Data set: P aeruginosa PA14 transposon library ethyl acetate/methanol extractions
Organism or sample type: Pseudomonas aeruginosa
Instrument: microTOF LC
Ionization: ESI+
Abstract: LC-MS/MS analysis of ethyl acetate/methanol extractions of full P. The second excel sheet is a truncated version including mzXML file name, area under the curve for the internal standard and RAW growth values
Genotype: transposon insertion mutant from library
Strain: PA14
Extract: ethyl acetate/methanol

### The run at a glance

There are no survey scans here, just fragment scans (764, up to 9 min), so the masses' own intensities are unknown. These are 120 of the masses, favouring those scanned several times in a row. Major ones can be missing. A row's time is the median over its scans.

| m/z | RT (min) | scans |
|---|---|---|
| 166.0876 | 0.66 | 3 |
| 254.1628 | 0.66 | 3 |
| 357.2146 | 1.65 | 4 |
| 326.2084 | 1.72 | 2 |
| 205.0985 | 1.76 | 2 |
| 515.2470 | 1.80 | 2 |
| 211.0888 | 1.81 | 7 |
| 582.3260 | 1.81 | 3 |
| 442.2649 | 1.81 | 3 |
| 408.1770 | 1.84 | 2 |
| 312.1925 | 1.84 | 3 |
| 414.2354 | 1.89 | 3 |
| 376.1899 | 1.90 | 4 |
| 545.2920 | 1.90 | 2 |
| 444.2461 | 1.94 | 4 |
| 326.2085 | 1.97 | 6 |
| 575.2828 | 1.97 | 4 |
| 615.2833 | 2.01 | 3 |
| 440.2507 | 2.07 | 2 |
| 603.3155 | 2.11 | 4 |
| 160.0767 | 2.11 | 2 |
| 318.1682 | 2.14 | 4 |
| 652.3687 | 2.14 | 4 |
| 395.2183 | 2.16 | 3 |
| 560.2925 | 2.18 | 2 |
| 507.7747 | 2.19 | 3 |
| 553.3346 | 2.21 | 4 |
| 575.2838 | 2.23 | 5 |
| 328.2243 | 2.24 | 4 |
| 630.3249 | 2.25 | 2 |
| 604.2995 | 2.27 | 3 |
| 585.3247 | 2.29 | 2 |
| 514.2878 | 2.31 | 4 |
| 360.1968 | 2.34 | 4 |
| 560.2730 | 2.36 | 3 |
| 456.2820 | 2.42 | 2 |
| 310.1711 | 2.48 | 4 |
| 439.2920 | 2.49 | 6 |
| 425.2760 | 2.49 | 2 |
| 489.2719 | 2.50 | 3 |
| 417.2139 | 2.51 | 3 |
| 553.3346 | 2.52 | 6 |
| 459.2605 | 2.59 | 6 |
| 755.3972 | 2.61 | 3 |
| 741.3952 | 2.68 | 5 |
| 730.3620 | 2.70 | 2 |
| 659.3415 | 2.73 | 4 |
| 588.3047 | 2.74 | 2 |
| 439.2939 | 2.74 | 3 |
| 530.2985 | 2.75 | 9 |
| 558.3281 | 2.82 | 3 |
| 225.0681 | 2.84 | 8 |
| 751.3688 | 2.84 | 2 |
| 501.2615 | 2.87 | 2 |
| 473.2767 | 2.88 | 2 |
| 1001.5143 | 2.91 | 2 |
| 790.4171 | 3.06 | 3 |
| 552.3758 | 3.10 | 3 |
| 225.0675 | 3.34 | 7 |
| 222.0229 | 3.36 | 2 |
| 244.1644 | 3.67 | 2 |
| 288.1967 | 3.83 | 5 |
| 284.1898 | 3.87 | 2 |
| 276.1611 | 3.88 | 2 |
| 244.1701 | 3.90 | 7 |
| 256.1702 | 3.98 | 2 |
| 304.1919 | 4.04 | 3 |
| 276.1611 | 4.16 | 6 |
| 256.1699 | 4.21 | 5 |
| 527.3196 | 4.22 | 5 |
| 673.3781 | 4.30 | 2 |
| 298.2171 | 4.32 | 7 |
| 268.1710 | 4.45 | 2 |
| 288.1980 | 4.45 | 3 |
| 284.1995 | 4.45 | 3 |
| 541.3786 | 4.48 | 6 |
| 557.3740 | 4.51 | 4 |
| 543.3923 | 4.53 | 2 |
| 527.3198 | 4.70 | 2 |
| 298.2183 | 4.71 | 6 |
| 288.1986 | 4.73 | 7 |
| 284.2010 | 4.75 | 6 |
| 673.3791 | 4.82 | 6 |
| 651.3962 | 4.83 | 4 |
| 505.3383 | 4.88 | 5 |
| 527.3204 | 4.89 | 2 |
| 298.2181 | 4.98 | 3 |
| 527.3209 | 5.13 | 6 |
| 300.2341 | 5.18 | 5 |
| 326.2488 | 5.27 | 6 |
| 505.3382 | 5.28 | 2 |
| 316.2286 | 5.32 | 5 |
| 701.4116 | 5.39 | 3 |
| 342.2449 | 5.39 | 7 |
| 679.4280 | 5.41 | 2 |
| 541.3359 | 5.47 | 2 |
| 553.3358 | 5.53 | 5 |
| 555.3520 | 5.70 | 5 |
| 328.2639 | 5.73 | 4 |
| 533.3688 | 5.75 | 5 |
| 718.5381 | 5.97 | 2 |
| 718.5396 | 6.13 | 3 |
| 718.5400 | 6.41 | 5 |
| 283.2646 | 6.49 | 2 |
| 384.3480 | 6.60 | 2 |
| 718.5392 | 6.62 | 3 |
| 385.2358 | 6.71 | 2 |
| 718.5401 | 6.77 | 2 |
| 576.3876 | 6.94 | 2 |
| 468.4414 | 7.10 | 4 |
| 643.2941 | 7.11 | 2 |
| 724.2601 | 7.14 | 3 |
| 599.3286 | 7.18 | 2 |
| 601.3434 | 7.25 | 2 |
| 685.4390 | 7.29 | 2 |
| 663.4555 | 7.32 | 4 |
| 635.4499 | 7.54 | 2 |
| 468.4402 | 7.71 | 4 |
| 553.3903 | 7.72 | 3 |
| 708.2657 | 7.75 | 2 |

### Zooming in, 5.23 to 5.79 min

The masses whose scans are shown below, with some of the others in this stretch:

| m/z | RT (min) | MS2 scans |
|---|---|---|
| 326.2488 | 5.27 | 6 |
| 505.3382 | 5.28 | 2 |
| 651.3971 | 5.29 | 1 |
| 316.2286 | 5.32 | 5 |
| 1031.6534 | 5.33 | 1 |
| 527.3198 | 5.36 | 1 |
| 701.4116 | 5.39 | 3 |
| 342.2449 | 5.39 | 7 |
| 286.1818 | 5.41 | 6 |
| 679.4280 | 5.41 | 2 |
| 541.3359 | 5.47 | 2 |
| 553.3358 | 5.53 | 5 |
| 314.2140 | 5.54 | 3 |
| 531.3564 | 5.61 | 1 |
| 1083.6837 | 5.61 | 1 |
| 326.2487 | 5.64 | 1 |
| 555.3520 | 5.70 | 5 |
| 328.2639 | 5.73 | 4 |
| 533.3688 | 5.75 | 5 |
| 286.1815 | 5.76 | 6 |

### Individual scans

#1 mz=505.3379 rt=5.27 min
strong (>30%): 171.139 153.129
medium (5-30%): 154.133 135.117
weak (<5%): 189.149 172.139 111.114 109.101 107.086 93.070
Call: Likely Rha-C10-C10, CCCCCCCC(CC(=O)O)OC(=O)CC(CCCCCCC)OC1OC(C)C(O)C(O)C1O or a close isomer (C26H48O9, [M+H]+). Confidence 0.79. Likely class: Fatty Acyls.
Peak formulas, by exact mass: m/z 93.070 C7H9+; m/z 135.117 C10H15+; m/z 153.129 C10H17O+; m/z 171.139 C10H19O2+; m/z 189.149 C10H21O3+

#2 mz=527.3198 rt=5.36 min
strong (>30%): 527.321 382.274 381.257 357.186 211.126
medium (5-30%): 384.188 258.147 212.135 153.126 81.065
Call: Appears at about the same time as scan 1, and the two masses fit one molecule, C26H48O9, as [M+H]+ there and [M+Na]+ here. The ion is then C26H48NaO9+.
Peak formulas, by exact mass: m/z 381.257 C20H38NaO5+; m/z 527.321 C26H48NaO9+ (precursor)

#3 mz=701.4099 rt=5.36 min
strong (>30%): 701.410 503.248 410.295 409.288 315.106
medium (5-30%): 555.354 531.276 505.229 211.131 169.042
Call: Best ion formula, uncertain: C34H62NaO13+. Confidence 0.56.
Peak formulas, by exact mass: m/z 409.288 C22H42NaO5+; m/z 701.410 C34H62NaO13+ (precursor)
Candidates for C34H62O13 [M+Na]+, with the chance of each: CCCCCCCCC(CC(=O)O)OC(=O)CC(CCCCCCCC)OC1OC(C)C(O)C(O)C1OC1OC(C)C(O)C(O)C1O, p=0.06; CCCCCCCCCC(CC(=O)O)OC(=O)CC(CCCCCCC)OC1OC(C)C(O)C(O)C1(O)C1OC(C)C(O)C(O)C1O, p=0.05; CCCCCCCCCC(CC(=O)O)OC(=O)CC(CCCCCCC)OC1OC(C)C(O)C(O)C1OC1OC(C)C(O)C(O)C1O, p=0.05; CCCCCCCCCC(CC(=O)OC(CCCCCCC)CC(=O)O)OC1OC(C)C(O)C(O)C1OC1OC(C)C(O)C(O)C1O, p=0.04; other, p=0.80

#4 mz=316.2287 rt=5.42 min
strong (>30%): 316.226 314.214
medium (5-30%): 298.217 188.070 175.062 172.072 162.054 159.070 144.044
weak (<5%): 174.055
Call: Likely formula C20H29NO2 ([M+H]+, ion C20H30NO2+).

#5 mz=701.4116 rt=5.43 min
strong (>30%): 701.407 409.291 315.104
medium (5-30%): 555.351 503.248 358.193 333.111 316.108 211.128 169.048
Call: [M+Na]+ of C34H62O13; a weak lead is CCCCCCCCCC(CC(=O)O)OC(=O)CC(CCCCCCC)OC1OC(C)C(O)C(O)C1OC1OC(C)C(O)C(O)C1O or something close to it. Confidence 0.52. Likely class: Fatty Acyls.
Peak formulas, by exact mass: m/z 555.351 C28H52NaO9+; m/z 701.407 C34H62NaO13+ (precursor)
Candidates for C34H62O13 [M+Na]+, with the chance of each: CCCCCCCCCC(CC(=O)O)OC(=O)CC(CCCCCCC)OC1OC(C)C(O)C(O)C1OC1OC(C)C(O)C(O)C1O, p=0.38; other, p=0.62

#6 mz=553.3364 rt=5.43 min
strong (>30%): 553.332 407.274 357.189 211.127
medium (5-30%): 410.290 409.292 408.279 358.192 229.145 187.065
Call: Likely formula C28H50O9 ([M+Na]+, ion C28H50NaO9+). Confidence 0.94.
Peak formulas, by exact mass: m/z 229.145 C12H21O4+; m/z 407.274 C22H40NaO5+; m/z 553.332 C28H50NaO9+ (precursor)
Candidates for C28H50O9 [M+Na]+, with the chance of each: CCCCCCC=CCC(CC(=O)OC(CCCCCCC)CC(=O)O)OC1OC(C)C(O)C(O)C1O, p=0.19; CCCCCCCC=CC(CC(=O)O)OC(=O)CC(CCCCCCC)OC1OC(C)C(O)C(O)C1O (in silico), p=0.10; other, p=0.71

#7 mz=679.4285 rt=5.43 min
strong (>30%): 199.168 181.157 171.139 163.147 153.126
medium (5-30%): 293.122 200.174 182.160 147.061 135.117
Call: Elutes with scan 5, and together they fit one molecule, C34H62O13, as [M+Na]+ there and [M+H]+ here. Without that clue: [M+H]+ of C34H62O13; a weak lead is CCCCCCCCCC(CC(=O)OC(CCCCCCC)CC(=O)O)OC1OC(C)C(O)C(O)C1OC1OC(C)C(O)C(O)C1O or something close to it. Confidence 0.51.
Peak formulas, by exact mass: m/z 135.117 C10H15+; m/z 153.126 C10H17O+; m/z 163.147 C12H19+; m/z 171.139 C10H19O2+; m/z 181.157 C12H21O+; m/z 199.168 C12H23O2+; m/z 293.122 C12H21O8+
Candidates for C34H62O13 [M+H]+, with the chance of each: CCCCCCCCCC(CC(=O)OC(CCCCCCC)CC(=O)O)OC1OC(C)C(O)C(O)C1OC1OC(C)C(O)C(O)C1O, p=0.17; CCCCCCCCCC(CC(=O)O)OC(=O)CC(CCCCCCC)OC1OC(C)C(O)C(O)C1OC1OC(C)C(O)C(O)C1O, p=0.14; other, p=0.69

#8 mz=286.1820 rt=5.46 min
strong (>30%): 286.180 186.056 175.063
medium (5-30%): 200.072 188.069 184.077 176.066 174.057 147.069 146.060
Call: Reads as calcium adduct ion (CaC15H29NNa+). Confidence 0.79.

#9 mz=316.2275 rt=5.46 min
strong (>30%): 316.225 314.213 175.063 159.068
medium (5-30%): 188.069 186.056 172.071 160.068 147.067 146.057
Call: Likely formula C20H29NO2 ([M+H]+, ion C20H30NO2+).

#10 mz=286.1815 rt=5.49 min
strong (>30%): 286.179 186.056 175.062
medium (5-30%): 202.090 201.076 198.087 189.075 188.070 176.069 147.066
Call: Reads as calcium adduct ion (CaC15H29NNa+). Confidence 0.79.

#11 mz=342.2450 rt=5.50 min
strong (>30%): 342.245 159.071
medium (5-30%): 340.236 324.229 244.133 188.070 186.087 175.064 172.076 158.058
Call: Likely formula C22H31NO2 ([M+H]+, ion C22H32NO2+). Confidence 0.92.
Peak formulas, by exact mass: m/z 158.058 C10H8NO+; m/z 172.076 C11H10NO+; m/z 188.070 C11H10NO2+; m/z 244.133 C15H18NO2+ (C7H14 lost); m/z 324.229 C22H30NO+ (H2O lost); m/z 342.245 C22H32NO2+ (precursor)

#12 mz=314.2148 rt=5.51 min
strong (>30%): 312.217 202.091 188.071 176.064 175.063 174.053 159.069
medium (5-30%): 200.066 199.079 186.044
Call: Best ion formula, uncertain: C20H28NO2+.

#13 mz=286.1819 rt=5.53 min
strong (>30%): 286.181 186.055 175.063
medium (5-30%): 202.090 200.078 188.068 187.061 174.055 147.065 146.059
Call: Reads as calcium adduct ion (CaC15H29NNa+). Confidence 0.79.

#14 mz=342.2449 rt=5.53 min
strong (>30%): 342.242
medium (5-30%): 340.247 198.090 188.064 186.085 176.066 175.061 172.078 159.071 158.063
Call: Best ion formula, uncertain: C22H32NO2+.

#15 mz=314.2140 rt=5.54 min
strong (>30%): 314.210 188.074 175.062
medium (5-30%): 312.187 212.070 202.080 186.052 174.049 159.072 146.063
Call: Best ion formula, uncertain: C20H28NO2+.

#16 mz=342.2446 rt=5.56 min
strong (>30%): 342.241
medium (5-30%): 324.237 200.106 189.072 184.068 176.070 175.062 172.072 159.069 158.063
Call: Best ion formula, uncertain: C22H32NO2+.

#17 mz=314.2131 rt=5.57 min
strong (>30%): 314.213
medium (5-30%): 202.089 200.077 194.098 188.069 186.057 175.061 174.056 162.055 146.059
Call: Best ion formula, uncertain: C20H28NO2+. Confidence 0.63.
Peak formulas, by exact mass: m/z 146.059 C9H8NO+; m/z 162.055 C9H8NO2+; m/z 174.056 C10H8NO2+; m/z 186.057 C11H8NO2+; m/z 188.069 C11H10NO2+; m/z 314.213 C20H28NO2+ (precursor)
Candidates for C20H27NO2 [M+H]+, with the chance of each: 1-hydroxy-2-[(Z)-undec-4-enyl]quinolin-4-one, CCCCCCC=CCCCc1cc(=O)c2ccccc2n1O, p=0.14; other, p=0.86

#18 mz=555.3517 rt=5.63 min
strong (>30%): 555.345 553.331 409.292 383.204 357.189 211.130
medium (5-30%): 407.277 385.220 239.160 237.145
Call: Likely formula C28H52O9 ([M+Na]+, ion C28H52NaO9+). This scan alone may not settle the call. Confidence 0.82.
Peak formulas, by exact mass: m/z 211.130 C10H20NaO3+; m/z 237.145 C12H22NaO3+; m/z 239.160 C12H24NaO3+; m/z 383.204 C18H32NaO7+; m/z 407.277 C22H40NaO5+; m/z 409.292 C22H42NaO5+; m/z 555.345 C28H52NaO9+ (precursor)
Candidates for C28H52O9 [M+Na]+, with the chance of each: CCCCCCCCCC(CC(=O)O)OC(=O)CC(CCCCCCC)OC1OC(C)C(O)C(O)C1O, p=0.34; CCCCCCCCCC(CC(=O)OC(CCCCCCC)CC(=O)O)OC1OC(C)C(O)C(O)C1O, p=0.11; other, p=0.55

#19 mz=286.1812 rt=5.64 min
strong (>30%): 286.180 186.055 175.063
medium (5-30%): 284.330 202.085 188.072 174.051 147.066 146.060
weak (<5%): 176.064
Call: Reads as calcium adduct ion (CaC15H29NNa+). Confidence 0.79.

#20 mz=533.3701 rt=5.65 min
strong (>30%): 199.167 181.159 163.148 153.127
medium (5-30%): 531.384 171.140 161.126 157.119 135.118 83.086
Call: Elutes with scan 18, and the two masses fit one molecule, C28H52O9, as [M+Na]+ there and [M+H]+ here. [M+H]+ of C28H52O9; a weak lead is CCCCCCCCCC(CC(=O)OC(CCCCCCC)CC(=O)O)OC1OC(C)C(O)C(O)C1O or something close to it. Confidence 0.52.
Peak formulas, by exact mass: m/z 83.086 C6H11+; m/z 135.118 C10H15+; m/z 153.127 C10H17O+; m/z 163.148 C12H19+; m/z 181.159 C12H21O+
Candidates for C28H52O9 [M+H]+, with the chance of each: CCCCCCCCCC(CC(=O)OC(CCCCCCC)CC(=O)O)OC1OC(C)C(O)C(O)C1O, p=0.26; CCCCCCCCCC(CC(=O)O)OC(=O)CC(CCCCCCC)OC1OC(C)C(O)C(O)C1O, p=0.18; other, p=0.56

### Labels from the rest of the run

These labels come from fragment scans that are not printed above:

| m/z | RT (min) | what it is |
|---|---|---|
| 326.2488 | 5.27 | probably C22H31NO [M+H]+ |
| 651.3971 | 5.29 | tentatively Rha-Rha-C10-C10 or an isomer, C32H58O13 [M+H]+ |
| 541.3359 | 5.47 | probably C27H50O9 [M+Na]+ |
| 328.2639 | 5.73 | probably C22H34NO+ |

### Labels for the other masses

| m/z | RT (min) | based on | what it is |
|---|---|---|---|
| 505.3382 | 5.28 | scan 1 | likely Rha-C10-C10 or an isomer, C26H48O9 [M+H]+ |
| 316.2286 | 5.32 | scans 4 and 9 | probably C20H29NO2 [M+H]+ |
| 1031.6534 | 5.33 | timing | probably [2M+Na]+ of the molecule that gives 505.3382 (likely Rha-C10-C10 or an isomer) |
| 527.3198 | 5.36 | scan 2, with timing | probably [M+Na]+ of the molecule that gives 505.3382 (likely Rha-C10-C10 or an isomer) |
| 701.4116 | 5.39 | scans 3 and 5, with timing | tentatively CCCCCCCCCC(CC(=O)O)OC(=O)CC(CCCCCCC)OC1OC(C)C(O)C(O)C1OC1OC(C)C(O)C(O)C1O or an isomer, C34H62O13 [M+Na]+, though it may just be [M+Na]+ of the molecule that gives 679.4280 (C34H62O13) |
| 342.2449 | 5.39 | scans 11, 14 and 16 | probably C22H31NO2 [M+H]+ |
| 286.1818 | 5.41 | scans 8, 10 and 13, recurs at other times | probably a calcium adduct ion (perhaps background, or a peak's tail) |
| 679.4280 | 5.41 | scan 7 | tentatively CCCCCCCCCC(CC(=O)OC(CCCCCCC)CC(=O)O)OC1OC(C)C(O)C(O)C1OC1OC(C)C(O)C(O)C1O or an isomer, C34H62O13 [M+H]+ |
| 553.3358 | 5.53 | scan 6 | probably C28H50O9 [M+Na]+ |
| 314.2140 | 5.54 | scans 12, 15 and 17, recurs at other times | tentatively C20H28NO2+ (perhaps background, or a peak's tail) |
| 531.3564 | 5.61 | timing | probably [M+H]+ of the molecule that gives 553.3358 (C28H50O9) |
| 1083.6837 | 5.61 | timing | probably [2M+Na]+ of the molecule that gives 553.3358 (C28H50O9) |
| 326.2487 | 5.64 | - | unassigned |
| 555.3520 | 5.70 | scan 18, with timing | probably [M+Na]+ of the molecule that gives 533.3688 (C28H52O9) |
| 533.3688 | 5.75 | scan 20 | tentatively CCCCCCCCCC(CC(=O)OC(CCCCCCC)CC(=O)O)OC1OC(C)C(O)C(O)C1O or an isomer, C28H52O9 [M+H]+ |
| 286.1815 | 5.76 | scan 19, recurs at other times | probably a calcium adduct ion (perhaps background, or a peak's tail) |

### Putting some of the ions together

- At 5.28 min, 3 masses probably come from one molecule, likely Rha-C10-C10 or an isomer (C26H48O9): 505.3382 [M+H]+, 527.3198 [M+Na]+ and 1031.6534 [2M+Na]+.
- At 5.53 min, 3 masses probably come from one molecule, C28H50O9: 553.3358 [M+Na]+, 531.3564 [M+H]+ and 1083.6837 [2M+Na]+.
- At 5.75 min, 2 masses probably come from one molecule, tentatively CCCCCCCCCC(CC(=O)OC(CCCCCCC)CC(=O)O)OC1OC(C)C(O)C(O)C1O or an isomer (C28H52O9): 533.3688 [M+H]+ and 555.3520 [M+Na]+.